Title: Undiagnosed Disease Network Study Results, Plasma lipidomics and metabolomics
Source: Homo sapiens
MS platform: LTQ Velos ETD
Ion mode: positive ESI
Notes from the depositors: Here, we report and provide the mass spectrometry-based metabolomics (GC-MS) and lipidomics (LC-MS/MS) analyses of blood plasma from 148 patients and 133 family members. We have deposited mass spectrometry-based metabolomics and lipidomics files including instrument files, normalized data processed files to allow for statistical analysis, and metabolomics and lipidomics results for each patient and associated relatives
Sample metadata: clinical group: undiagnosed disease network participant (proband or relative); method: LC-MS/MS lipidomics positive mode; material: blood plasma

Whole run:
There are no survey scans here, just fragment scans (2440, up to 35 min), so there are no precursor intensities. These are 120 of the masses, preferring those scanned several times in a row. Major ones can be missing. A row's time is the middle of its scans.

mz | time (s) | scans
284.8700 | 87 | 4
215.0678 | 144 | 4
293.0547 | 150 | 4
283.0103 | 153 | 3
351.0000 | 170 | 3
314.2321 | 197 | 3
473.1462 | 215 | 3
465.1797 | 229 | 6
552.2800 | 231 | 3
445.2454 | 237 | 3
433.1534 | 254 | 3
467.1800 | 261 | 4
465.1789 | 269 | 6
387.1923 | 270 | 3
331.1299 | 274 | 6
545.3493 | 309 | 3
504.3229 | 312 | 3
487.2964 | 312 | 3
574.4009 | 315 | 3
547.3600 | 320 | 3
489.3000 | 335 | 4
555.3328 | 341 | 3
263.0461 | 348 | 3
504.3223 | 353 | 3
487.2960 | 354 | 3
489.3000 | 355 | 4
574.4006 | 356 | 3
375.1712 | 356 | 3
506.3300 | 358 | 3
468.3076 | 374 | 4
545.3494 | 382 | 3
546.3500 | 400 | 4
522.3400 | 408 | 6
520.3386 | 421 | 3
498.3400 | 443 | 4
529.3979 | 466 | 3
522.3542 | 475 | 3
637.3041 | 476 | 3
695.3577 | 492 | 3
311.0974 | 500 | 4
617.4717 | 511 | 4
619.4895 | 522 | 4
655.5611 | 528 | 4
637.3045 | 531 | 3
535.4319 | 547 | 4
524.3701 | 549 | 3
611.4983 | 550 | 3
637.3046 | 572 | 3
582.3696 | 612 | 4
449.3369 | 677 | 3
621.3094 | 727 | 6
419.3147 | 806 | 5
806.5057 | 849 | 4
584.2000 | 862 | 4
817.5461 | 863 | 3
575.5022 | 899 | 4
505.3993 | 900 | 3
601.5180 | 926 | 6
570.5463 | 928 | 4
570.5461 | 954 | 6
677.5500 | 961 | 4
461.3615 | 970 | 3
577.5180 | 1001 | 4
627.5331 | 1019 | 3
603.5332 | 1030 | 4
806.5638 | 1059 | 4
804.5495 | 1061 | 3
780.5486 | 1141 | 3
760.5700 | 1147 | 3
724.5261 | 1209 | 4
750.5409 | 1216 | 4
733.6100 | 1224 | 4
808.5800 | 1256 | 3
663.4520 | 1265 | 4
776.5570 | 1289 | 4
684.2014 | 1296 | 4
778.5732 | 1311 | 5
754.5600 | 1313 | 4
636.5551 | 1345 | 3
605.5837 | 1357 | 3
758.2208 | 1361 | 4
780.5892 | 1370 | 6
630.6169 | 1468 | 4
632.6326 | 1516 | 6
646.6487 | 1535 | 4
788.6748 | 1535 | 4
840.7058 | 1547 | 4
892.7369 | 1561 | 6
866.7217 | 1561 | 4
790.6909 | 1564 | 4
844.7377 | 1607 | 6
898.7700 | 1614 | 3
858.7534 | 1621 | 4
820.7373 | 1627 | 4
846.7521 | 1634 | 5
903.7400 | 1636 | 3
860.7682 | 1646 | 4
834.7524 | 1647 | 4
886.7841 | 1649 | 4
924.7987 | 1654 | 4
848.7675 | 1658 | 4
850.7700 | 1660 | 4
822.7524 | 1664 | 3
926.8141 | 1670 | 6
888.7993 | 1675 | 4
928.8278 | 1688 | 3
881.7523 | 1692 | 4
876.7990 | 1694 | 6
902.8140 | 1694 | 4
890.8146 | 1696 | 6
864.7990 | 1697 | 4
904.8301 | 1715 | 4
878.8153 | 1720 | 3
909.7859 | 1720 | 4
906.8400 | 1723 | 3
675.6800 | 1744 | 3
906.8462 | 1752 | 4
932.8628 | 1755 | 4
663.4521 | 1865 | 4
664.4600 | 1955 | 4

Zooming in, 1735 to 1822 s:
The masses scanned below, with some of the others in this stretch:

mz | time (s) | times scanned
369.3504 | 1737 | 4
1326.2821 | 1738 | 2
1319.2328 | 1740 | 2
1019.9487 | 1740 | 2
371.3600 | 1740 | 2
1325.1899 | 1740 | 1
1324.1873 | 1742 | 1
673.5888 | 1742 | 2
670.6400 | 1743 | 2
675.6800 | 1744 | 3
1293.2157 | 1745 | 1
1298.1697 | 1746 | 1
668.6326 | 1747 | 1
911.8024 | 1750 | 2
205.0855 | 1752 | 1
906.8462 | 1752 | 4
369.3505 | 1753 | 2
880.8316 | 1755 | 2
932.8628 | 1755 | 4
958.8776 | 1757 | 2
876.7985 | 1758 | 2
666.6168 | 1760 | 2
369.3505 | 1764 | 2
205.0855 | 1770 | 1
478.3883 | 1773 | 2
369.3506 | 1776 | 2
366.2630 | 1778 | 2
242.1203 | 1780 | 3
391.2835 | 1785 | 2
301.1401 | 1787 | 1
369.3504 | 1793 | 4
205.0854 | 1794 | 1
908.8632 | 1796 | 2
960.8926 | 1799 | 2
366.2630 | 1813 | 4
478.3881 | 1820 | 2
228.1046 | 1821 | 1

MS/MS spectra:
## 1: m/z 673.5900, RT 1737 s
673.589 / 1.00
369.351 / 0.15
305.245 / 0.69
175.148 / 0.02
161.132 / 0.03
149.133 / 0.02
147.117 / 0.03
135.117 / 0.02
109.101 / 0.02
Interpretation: Ion C45H78NaO2+, likely [M+Na]+ of C45H78O2; structure open. Likely class: Steroids and steroid derivatives.
Annotated peaks: 161.132: C12H17+; 305.245: C18H34NaO2+; 369.351: C27H45+; 673.589: precursor

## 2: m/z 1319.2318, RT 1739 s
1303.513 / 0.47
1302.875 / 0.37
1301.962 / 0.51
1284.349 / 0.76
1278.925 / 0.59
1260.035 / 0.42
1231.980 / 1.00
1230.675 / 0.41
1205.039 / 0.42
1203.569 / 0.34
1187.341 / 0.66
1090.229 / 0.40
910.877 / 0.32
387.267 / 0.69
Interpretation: Composition C90H160NO4+; not identified further. Another ion of the same compound would help confirm this. Some main peaks are unassigned, so the spectrum may be mixed.

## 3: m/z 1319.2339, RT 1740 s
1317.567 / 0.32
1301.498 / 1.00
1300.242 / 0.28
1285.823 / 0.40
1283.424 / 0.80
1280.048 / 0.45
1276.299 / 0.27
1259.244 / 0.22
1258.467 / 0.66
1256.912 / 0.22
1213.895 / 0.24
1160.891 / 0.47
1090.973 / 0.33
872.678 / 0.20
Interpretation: Composition C90H160NO4+; not identified further. Another ion of the same compound would help confirm this.

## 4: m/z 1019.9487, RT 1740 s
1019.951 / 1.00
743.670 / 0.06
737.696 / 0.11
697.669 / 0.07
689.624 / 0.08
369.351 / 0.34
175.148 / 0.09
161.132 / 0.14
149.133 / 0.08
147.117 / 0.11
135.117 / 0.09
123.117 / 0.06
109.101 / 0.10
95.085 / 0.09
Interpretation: Ion C72H123O2+, likely [M+H]+ of C72H122O2; structure open. A better scan would help confirm this.
Annotated peaks: 95.085: C7H11+; 109.101: C8H13+; 123.117: C9H15+; 135.117: C10H15+; 147.117: C11H15+; 149.133: C11H17+; 161.132: C12H17+; 175.148: C13H19+; 369.351: C27H45+; 689.624: C48H81O2+; 737.696: C54H89+; 743.670: C52H87O2+; 1019.951: precursor
Candidates for C72H122O2 [M+H]+, with the chance of each: 0.25 CC(C)CCCC(C)C1CCC2C3CC=C4CC(CCCCCCCCC=CCCCCCCCC(=O)OC5CCC6(C)C(=CCC7C6CCC6(C)C(C(C)CCCC(C)C)CCC76)C5)CCC4(C)C3CCC12C; 0.75 not listed

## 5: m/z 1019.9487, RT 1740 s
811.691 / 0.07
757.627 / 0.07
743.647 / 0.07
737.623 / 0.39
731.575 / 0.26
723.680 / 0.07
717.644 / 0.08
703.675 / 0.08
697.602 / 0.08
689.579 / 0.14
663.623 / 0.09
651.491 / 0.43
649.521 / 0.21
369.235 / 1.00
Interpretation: Ion formula probably C72H123O2+. A better scan would help confirm this. Some main peaks are unassigned, so the spectrum may be mixed.

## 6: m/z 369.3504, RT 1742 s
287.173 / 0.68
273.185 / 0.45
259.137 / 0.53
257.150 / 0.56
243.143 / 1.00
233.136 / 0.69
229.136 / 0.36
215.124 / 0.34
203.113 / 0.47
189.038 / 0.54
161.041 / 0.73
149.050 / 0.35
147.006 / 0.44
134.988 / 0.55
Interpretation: Composition C27H45+; not identified further. A better scan would help confirm this. Some main peaks are unassigned, so the spectrum may be mixed.

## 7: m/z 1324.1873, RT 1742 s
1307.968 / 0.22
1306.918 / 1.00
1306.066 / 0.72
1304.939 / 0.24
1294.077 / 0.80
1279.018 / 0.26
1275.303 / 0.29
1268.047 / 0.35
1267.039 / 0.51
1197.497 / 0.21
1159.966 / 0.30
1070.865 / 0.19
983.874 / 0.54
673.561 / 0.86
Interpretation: Ion formula probably C90H156NaO4+. Another ion of the same compound would help confirm this.

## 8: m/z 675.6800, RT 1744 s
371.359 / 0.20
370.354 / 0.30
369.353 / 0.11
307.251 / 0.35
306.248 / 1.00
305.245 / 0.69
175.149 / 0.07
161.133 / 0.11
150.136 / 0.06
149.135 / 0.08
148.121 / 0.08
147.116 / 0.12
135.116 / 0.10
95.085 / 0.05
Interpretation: Low-mass fragments fit 161.133 C12H17+, 147.116 C11H15+, 135.116 C10H15+, 95.085 C7H11+. No formula scored well. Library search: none.

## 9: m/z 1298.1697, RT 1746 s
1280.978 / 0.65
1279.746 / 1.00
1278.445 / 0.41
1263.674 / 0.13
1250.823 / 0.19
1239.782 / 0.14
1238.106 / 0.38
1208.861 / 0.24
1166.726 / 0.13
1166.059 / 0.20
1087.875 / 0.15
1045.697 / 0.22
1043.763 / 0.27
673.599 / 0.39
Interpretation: Ion formula probably C90H153O4+. Another ion of the same compound would help confirm this.

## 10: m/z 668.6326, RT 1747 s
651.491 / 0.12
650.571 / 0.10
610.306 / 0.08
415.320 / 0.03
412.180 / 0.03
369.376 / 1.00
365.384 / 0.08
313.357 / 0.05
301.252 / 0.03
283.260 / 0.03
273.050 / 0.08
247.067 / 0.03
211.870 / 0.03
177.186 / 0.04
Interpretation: Elutes with scan 1, and the two masses fit one molecule, C45H78O2, as [M+Na]+ there and [M+NH4]+ here. The ion is then C45H82NO2+.

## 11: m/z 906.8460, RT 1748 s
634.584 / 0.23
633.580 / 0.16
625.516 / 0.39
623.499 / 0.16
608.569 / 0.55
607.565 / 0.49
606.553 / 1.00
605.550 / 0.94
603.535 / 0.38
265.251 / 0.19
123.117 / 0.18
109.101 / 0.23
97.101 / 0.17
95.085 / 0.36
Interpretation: [M+NH4]+ of TG 54:1, C57H108O6 (rule-based lipid annotation).
Annotated peaks: 95.085: C7H11+; 97.101: C7H13+; 109.101: C8H13+; 123.117: C9H15+; 265.251: C18H33O+; 605.550: C39H73O4+; 607.565: C39H75O4+; 633.580: C41H77O4+

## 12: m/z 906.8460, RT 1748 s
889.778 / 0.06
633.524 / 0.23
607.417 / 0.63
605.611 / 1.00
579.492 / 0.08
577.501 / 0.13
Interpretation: Ion formula probably C57H112NO6+.

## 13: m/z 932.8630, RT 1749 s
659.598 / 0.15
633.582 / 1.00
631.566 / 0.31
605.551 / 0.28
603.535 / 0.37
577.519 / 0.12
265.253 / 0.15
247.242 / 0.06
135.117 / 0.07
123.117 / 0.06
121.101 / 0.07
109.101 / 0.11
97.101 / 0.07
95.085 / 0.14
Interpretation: [M+NH4]+ of TG 56:2, C59H110O6 (rule-based lipid annotation). Sum composition; the individual chains are not resolved.
Annotated peaks: 95.085: C7H11+; 97.101: C7H13+; 109.101: C8H13+; 121.101: C9H13+; 123.117: C9H15+; 135.117: C10H15+; 247.242: C18H31+; 265.253: C18H33O+; 577.519: C37H69O4+; 603.535: C39H71O4+; 605.551: C39H73O4+; 631.566: C41H75O4+; 633.582: C41H77O4+; 659.598: C43H79O4+

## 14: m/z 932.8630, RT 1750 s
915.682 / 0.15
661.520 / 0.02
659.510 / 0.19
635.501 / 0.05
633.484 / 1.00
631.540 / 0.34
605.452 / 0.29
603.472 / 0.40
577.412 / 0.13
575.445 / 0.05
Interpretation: Composition C59H114NO6+; not identified further. A better scan would help confirm this. Some main peaks are unassigned, so the spectrum may be mixed.

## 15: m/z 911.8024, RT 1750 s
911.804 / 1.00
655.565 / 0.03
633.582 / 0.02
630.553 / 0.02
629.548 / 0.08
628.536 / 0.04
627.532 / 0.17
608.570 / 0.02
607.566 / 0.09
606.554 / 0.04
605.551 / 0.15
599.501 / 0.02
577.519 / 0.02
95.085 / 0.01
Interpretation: Comes out with scan 11, and the two masses fit one molecule, C57H108O6, as [M+NH4]+ there and [M+Na]+ here. The ion is then C57H108NaO6+.
Annotated peaks: 95.085: C7H11+; 577.519: C37H69O4+; 599.501: C37H68NaO4+; 605.551: C39H73O4+; 607.566: C39H75O4+; 627.532: C39H72NaO4+; 633.582: C41H77O4+; 655.565: C41H76NaO4+; 911.804: precursor

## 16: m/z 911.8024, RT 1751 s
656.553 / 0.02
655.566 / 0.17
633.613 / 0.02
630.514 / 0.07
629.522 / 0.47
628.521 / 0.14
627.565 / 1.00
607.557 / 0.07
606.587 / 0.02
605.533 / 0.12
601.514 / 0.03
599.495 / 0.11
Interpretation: Appears at about the same time as scan 11, and the two masses fit one molecule, C57H108O6, as [M+NH4]+ there and [M+Na]+ here. The ion is then C57H108NaO6+.

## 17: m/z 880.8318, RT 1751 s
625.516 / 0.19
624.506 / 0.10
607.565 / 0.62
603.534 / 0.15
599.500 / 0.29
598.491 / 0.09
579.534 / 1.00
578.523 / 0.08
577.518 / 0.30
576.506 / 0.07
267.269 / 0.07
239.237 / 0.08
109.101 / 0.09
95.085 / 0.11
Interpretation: Level 3: TG 52:0 | C55H106O6 | [M+NH4]+.
Annotated peaks: 95.085: C7H11+; 109.101: C8H13+; 239.237: C16H31O+; 267.269: C18H35O+; 579.534: C37H71O4+; 607.565: C39H75O4+

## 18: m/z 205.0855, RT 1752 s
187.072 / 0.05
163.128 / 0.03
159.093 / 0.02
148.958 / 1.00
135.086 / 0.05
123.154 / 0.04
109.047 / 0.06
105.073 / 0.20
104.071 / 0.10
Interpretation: Composition C12H13O3+; not identified further. Possibly formed in the source. Some main peaks are unassigned, so the spectrum may be mixed.

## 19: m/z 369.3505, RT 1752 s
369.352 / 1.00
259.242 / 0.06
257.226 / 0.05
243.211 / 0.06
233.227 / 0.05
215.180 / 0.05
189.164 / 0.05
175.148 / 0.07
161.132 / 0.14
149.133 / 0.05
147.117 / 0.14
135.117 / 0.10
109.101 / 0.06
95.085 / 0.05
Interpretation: Composition C27H45+; not identified further. Likely class: Steroids and steroid derivatives.
Annotated peaks: 95.085: C7H11+; 109.101: C8H13+; 135.117: C10H15+; 147.117: C11H15+; 149.133: C11H17+; 161.132: C12H17+; 175.148: C13H19+ loss of C14H26; 189.164: C14H21+ loss of C13H24; 215.180: C16H23+ loss of C11H22; 233.227: C17H29+ loss of C10H16; 243.211: C18H27+ loss of C9H18; 257.226: C19H29+ loss of C8H16; 259.242: C19H31+ loss of C8H14; 369.352: precursor

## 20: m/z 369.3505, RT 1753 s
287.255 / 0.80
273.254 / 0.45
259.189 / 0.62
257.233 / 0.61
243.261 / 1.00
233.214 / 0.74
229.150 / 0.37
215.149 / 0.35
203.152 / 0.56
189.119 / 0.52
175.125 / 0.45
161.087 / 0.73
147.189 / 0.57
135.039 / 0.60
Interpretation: Ion formula probably C27H45+. A better scan would help confirm this. Some main peaks are unassigned, so the spectrum may be mixed.

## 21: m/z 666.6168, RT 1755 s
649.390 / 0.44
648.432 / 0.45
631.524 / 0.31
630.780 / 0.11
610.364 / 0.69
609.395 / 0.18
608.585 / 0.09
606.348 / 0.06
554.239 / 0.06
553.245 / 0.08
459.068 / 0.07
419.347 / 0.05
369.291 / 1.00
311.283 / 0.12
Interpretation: Ion formula probably C45H80NO2+. A better scan would help confirm this. Some main peaks are unassigned, so the spectrum may be mixed.

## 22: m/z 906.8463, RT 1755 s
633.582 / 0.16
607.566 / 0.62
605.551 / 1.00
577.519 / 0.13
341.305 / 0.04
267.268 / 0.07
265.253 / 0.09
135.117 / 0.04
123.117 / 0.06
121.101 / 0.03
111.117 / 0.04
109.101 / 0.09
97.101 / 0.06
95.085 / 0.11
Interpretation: [M+NH4]+ of TG 54:1, C57H108O6 (rule-based lipid annotation).
Annotated peaks: 95.085: C7H11+; 97.101: C7H13+; 109.101: C8H13+; 111.117: C8H15+; 123.117: C9H15+; 265.253: C18H33O+; 267.268: C18H35O+; 577.519: C37H69O4+; 605.551: C39H73O4+; 607.566: C39H75O4+; 633.582: C41H77O4+

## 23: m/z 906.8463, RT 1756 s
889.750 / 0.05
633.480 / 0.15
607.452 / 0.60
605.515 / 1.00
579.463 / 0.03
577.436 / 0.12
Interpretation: Composition C57H112NO6+; not identified further. A better scan would help confirm this. Some main peaks are unassigned, so the spectrum may be mixed.

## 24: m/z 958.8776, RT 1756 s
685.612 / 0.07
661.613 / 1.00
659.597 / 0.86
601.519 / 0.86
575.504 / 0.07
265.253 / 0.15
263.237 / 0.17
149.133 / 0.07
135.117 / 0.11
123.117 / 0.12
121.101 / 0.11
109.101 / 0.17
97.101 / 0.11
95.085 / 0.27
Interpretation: Lipid: TG 58:3 (C61H112O6, [M+NH4]+). Only the total of carbons and double bonds is known.
Annotated peaks: 95.085: C7H11+; 97.101: C7H13+; 109.101: C8H13+; 121.101: C9H13+; 123.117: C9H15+; 135.117: C10H15+; 149.133: C11H17+; 263.237: C18H31O+; 265.253: C18H33O+; 575.504: C37H67O4+; 601.519: C39H69O4+; 659.597: C43H79O4+; 661.613: C43H81O4+; 685.612: C45H81O4+

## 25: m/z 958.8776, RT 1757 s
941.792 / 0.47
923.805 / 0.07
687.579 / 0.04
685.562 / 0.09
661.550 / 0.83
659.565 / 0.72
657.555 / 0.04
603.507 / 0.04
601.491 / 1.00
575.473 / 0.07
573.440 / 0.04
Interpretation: Ion formula probably C61H116NO6+. Some main peaks are unassigned, so the spectrum may be mixed.

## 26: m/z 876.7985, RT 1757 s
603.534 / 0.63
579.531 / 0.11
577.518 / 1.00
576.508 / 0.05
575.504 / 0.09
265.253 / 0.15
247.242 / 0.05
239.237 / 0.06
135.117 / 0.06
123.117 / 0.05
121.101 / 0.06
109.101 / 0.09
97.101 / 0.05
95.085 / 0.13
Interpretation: [M+NH4]+ of TG 52:2, C55H102O6 (rule-based lipid annotation). Only the total of carbons and double bonds is known.
Annotated peaks: 95.085: C7H11+; 97.101: C7H13+; 109.101: C8H13+; 121.101: C9H13+; 123.117: C9H15+; 135.117: C10H15+; 239.237: C16H31O+; 247.242: C18H31+; 265.253: C18H33O+; 575.504: C37H67O4+; 577.518: C37H69O4+; 603.534: C39H71O4+

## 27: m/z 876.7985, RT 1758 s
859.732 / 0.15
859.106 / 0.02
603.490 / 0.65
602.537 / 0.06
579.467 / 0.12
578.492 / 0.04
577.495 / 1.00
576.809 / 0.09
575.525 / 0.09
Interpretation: Ion formula probably C55H106NO6+. A better scan would help confirm this. Some main peaks are unassigned, so the spectrum may be mixed.

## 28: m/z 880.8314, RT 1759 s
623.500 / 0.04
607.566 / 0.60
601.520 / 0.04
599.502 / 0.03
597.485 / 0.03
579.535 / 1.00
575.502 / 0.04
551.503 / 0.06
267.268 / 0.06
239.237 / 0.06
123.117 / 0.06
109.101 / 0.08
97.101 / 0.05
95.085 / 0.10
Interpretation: triacylglycerol; TG 52:0; C55H106O6; [M+NH4]+.
Annotated peaks: 95.085: C7H11+; 97.101: C7H13+; 109.101: C8H13+; 123.117: C9H15+; 239.237: C16H31O+; 267.268: C18H35O+; 551.503: C35H67O4+; 579.535: C37H71O4+; 607.566: C39H75O4+

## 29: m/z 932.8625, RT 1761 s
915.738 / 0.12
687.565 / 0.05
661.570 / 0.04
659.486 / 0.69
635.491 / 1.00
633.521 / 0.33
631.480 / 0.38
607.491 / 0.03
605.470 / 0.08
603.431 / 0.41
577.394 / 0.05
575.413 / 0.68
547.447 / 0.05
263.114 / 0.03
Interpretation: Ion formula probably C59H114NO6+. Some main peaks are unassigned, so the spectrum may be mixed.

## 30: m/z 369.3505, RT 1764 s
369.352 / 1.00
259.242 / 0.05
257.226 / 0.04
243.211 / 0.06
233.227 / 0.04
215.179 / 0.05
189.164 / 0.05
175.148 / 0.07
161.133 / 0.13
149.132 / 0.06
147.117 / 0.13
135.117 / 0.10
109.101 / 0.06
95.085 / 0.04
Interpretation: Composition C27H45+; not identified further. Likely class: Steroids and steroid derivatives.
Annotated peaks: 95.085: C7H11+; 109.101: C8H13+; 135.117: C10H15+; 147.117: C11H15+; 149.132: C11H17+; 161.133: C12H17+; 175.148: C13H19+ loss of C14H26; 189.164: C14H21+ loss of C13H24; 215.179: C16H23+ loss of C11H22; 233.227: C17H29+ loss of C10H16; 243.211: C18H27+ loss of C9H18; 257.226: C19H29+ loss of C8H16; 259.242: C19H31+ loss of C8H14; 369.352: precursor

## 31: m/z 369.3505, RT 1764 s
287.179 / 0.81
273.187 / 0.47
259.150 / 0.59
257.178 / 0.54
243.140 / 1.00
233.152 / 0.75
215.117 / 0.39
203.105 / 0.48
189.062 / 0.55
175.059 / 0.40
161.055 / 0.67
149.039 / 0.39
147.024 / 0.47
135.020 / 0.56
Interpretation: Composition C27H45+; not identified further. A better scan would help confirm this. Some main peaks are unassigned, so the spectrum may be mixed.

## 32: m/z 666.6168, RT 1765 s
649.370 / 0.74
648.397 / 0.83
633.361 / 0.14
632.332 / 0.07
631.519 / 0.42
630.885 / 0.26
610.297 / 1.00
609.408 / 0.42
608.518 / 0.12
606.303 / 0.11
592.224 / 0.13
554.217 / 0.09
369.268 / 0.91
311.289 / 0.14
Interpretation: Ion formula probably C45H80NO2+. A better scan would help confirm this. Some main peaks are unassigned, so the spectrum may be mixed.

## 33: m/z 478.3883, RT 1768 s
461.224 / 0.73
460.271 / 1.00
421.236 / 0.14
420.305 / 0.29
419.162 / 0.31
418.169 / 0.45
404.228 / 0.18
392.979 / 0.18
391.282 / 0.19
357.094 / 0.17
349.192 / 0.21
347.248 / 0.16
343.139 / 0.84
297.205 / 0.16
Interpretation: Ion formula probably C29H52NO4+. Some main peaks are unassigned, so the spectrum may be mixed.

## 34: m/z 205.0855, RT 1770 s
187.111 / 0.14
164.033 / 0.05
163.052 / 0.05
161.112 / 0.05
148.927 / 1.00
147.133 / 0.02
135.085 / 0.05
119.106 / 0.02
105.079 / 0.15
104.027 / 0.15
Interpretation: Ion formula probably C12H13O3+. A better scan would help confirm this. Some main peaks are unassigned, so the spectrum may be mixed.

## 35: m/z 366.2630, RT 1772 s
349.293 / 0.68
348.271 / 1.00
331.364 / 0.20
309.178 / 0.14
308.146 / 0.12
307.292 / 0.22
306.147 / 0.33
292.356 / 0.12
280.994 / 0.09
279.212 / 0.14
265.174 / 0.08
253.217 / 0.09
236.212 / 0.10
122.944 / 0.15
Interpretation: Ion formula probably C21H36NO4+. Some main peaks are unassigned, so the spectrum may be mixed.

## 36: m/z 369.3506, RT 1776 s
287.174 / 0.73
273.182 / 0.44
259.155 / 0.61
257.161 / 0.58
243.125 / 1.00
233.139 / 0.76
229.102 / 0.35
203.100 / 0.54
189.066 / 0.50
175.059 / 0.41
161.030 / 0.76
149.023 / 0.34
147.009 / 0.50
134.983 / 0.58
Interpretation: Composition C27H45+; not identified further. A better scan would help confirm this. Some main peaks are unassigned, so the spectrum may be mixed.

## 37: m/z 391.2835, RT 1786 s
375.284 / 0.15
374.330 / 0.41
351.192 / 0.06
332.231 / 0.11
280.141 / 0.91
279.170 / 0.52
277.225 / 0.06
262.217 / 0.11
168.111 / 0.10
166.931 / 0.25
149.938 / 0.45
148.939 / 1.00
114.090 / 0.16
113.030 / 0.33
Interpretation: Ion formula probably C24H39O4+. A better scan would help confirm this. Some main peaks are unassigned, so the spectrum may be mixed.

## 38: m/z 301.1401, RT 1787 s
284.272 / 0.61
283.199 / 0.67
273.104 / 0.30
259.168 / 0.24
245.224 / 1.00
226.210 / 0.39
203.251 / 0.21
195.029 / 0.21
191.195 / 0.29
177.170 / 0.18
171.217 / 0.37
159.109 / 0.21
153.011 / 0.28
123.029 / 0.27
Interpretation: Ion formula probably C16H22NaO4+. A better scan would help confirm this.

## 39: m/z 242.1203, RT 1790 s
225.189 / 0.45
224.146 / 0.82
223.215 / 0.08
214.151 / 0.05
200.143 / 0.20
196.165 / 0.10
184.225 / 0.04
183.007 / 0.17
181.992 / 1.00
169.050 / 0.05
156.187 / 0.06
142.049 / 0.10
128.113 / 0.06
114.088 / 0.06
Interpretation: Ion formula probably C12H20NO2S+. A better scan would help confirm this. Some main peaks are unassigned, so the spectrum may be mixed.

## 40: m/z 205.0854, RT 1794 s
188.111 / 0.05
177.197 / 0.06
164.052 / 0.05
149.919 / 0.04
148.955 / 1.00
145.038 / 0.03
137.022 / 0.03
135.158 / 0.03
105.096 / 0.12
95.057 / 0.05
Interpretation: Composition C12H13O3+; not identified further. A better scan would help confirm this. Some main peaks are unassigned, so the spectrum may be mixed.

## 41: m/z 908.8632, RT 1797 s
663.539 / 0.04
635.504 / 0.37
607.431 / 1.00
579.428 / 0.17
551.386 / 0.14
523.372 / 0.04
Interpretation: Ion formula probably C57H114NO6+. Some main peaks are unassigned, so the spectrum may be mixed.

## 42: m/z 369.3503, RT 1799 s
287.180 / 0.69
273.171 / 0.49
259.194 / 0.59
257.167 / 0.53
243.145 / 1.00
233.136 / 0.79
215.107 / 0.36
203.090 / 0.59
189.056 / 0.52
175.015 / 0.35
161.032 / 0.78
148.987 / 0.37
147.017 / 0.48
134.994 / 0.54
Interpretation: Composition C27H45+; not identified further. A better scan would help confirm this. Some main peaks are unassigned, so the spectrum may be mixed.

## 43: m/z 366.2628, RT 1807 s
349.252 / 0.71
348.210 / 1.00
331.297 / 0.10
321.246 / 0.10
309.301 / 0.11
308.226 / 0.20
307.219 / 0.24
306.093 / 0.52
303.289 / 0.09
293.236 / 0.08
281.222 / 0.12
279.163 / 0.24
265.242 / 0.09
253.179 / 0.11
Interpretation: Ion formula probably C21H36NO4+. Some main peaks are unassigned, so the spectrum may be mixed.

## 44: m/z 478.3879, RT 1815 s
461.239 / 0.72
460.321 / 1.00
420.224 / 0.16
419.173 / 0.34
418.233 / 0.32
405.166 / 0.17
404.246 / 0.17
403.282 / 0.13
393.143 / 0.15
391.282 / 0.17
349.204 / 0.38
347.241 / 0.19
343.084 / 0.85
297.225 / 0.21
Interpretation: Ion formula probably C29H52NO4+. A better scan would help confirm this. Some main peaks are unassigned, so the spectrum may be mixed.

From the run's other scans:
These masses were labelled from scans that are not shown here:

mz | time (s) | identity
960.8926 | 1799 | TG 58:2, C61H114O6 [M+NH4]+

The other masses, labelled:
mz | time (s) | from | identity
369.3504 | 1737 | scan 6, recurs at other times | probably C27H45+ (the spectrum may be mixed) (perhaps background, or a peak's tail)
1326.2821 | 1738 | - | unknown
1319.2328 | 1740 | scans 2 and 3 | probably C90H160NO4+ (the spectrum may be mixed)
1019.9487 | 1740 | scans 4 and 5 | probably C72H122O2 [M+H]+
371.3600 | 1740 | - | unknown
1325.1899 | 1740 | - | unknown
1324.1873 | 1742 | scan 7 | tentatively C90H156NaO4+
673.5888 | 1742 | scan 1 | probably C45H78O2 [M+Na]+
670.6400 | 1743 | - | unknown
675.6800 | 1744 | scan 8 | unknown
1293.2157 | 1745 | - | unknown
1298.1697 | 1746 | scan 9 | tentatively C90H153O4+
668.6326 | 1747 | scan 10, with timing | probably [M+NH4]+ of the molecule that gives 673.5888 (C45H78O2)
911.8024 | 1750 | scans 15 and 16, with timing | probably [M+Na]+ of the molecule that gives 906.8462 (TG 54:1)
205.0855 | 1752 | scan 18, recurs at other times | probably C12H13O3+ (the spectrum may be mixed) (perhaps background, or a peak's tail)
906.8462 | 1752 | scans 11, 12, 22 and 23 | TG 54:1, C57H108O6 [M+NH4]+
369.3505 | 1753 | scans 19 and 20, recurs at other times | C27H45+ (perhaps background, or a peak's tail)
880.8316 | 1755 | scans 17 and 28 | TG 52:0, C55H106O6 [M+NH4]+
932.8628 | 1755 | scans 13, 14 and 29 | TG 56:2, C59H110O6 [M+NH4]+
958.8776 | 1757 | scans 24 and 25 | TG 58:3, C61H112O6 [M+NH4]+
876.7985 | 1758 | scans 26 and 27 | TG 52:2, C55H102O6 [M+NH4]+
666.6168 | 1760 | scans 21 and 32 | tentatively C45H80NO2+ (the spectrum may be mixed)
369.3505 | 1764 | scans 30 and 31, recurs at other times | C27H45+ (perhaps background, or a peak's tail)
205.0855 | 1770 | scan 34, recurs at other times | tentatively C12H13O3+ (the spectrum may be mixed) (perhaps background, or a peak's tail)
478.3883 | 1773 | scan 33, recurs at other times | tentatively C29H52NO4+ (the spectrum may be mixed) (perhaps background, or a peak's tail)
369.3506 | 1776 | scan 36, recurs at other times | probably C27H45+ (the spectrum may be mixed) (perhaps background, or a peak's tail)
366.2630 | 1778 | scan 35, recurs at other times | tentatively C21H36NO4+ (the spectrum may be mixed) (perhaps background, or a peak's tail)
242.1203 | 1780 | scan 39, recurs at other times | tentatively C12H20NO2S+ (the spectrum may be mixed) (perhaps background, or a peak's tail)
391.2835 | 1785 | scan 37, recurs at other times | tentatively C24H39O4+ (the spectrum may be mixed) (perhaps background, or a peak's tail)
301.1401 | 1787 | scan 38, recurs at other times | tentatively C16H22NaO4+ (perhaps background, or a peak's tail)
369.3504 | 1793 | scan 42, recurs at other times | probably C27H45+ (the spectrum may be mixed) (perhaps background, or a peak's tail)
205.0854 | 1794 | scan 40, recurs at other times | probably C12H13O3+ (the spectrum may be mixed) (perhaps background, or a peak's tail)
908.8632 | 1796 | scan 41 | tentatively C57H114NO6+ (the spectrum may be mixed)
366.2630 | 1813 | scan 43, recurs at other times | tentatively C21H36NO4+ (the spectrum may be mixed) (perhaps background, or a peak's tail)
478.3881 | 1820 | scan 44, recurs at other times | tentatively C29H52NO4+ (the spectrum may be mixed) (perhaps background, or a peak's tail)
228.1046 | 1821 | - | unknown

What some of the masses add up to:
- At 1742 s, 2 masses probably come from one molecule, C45H78O2: 673.5888 [M+Na]+ and 668.6326 [M+NH4]+.
- At 1752 s, 2 masses probably come from one molecule, TG 54:1 (C57H108O6): 906.8462 [M+NH4]+ and 911.8024 [M+Na]+.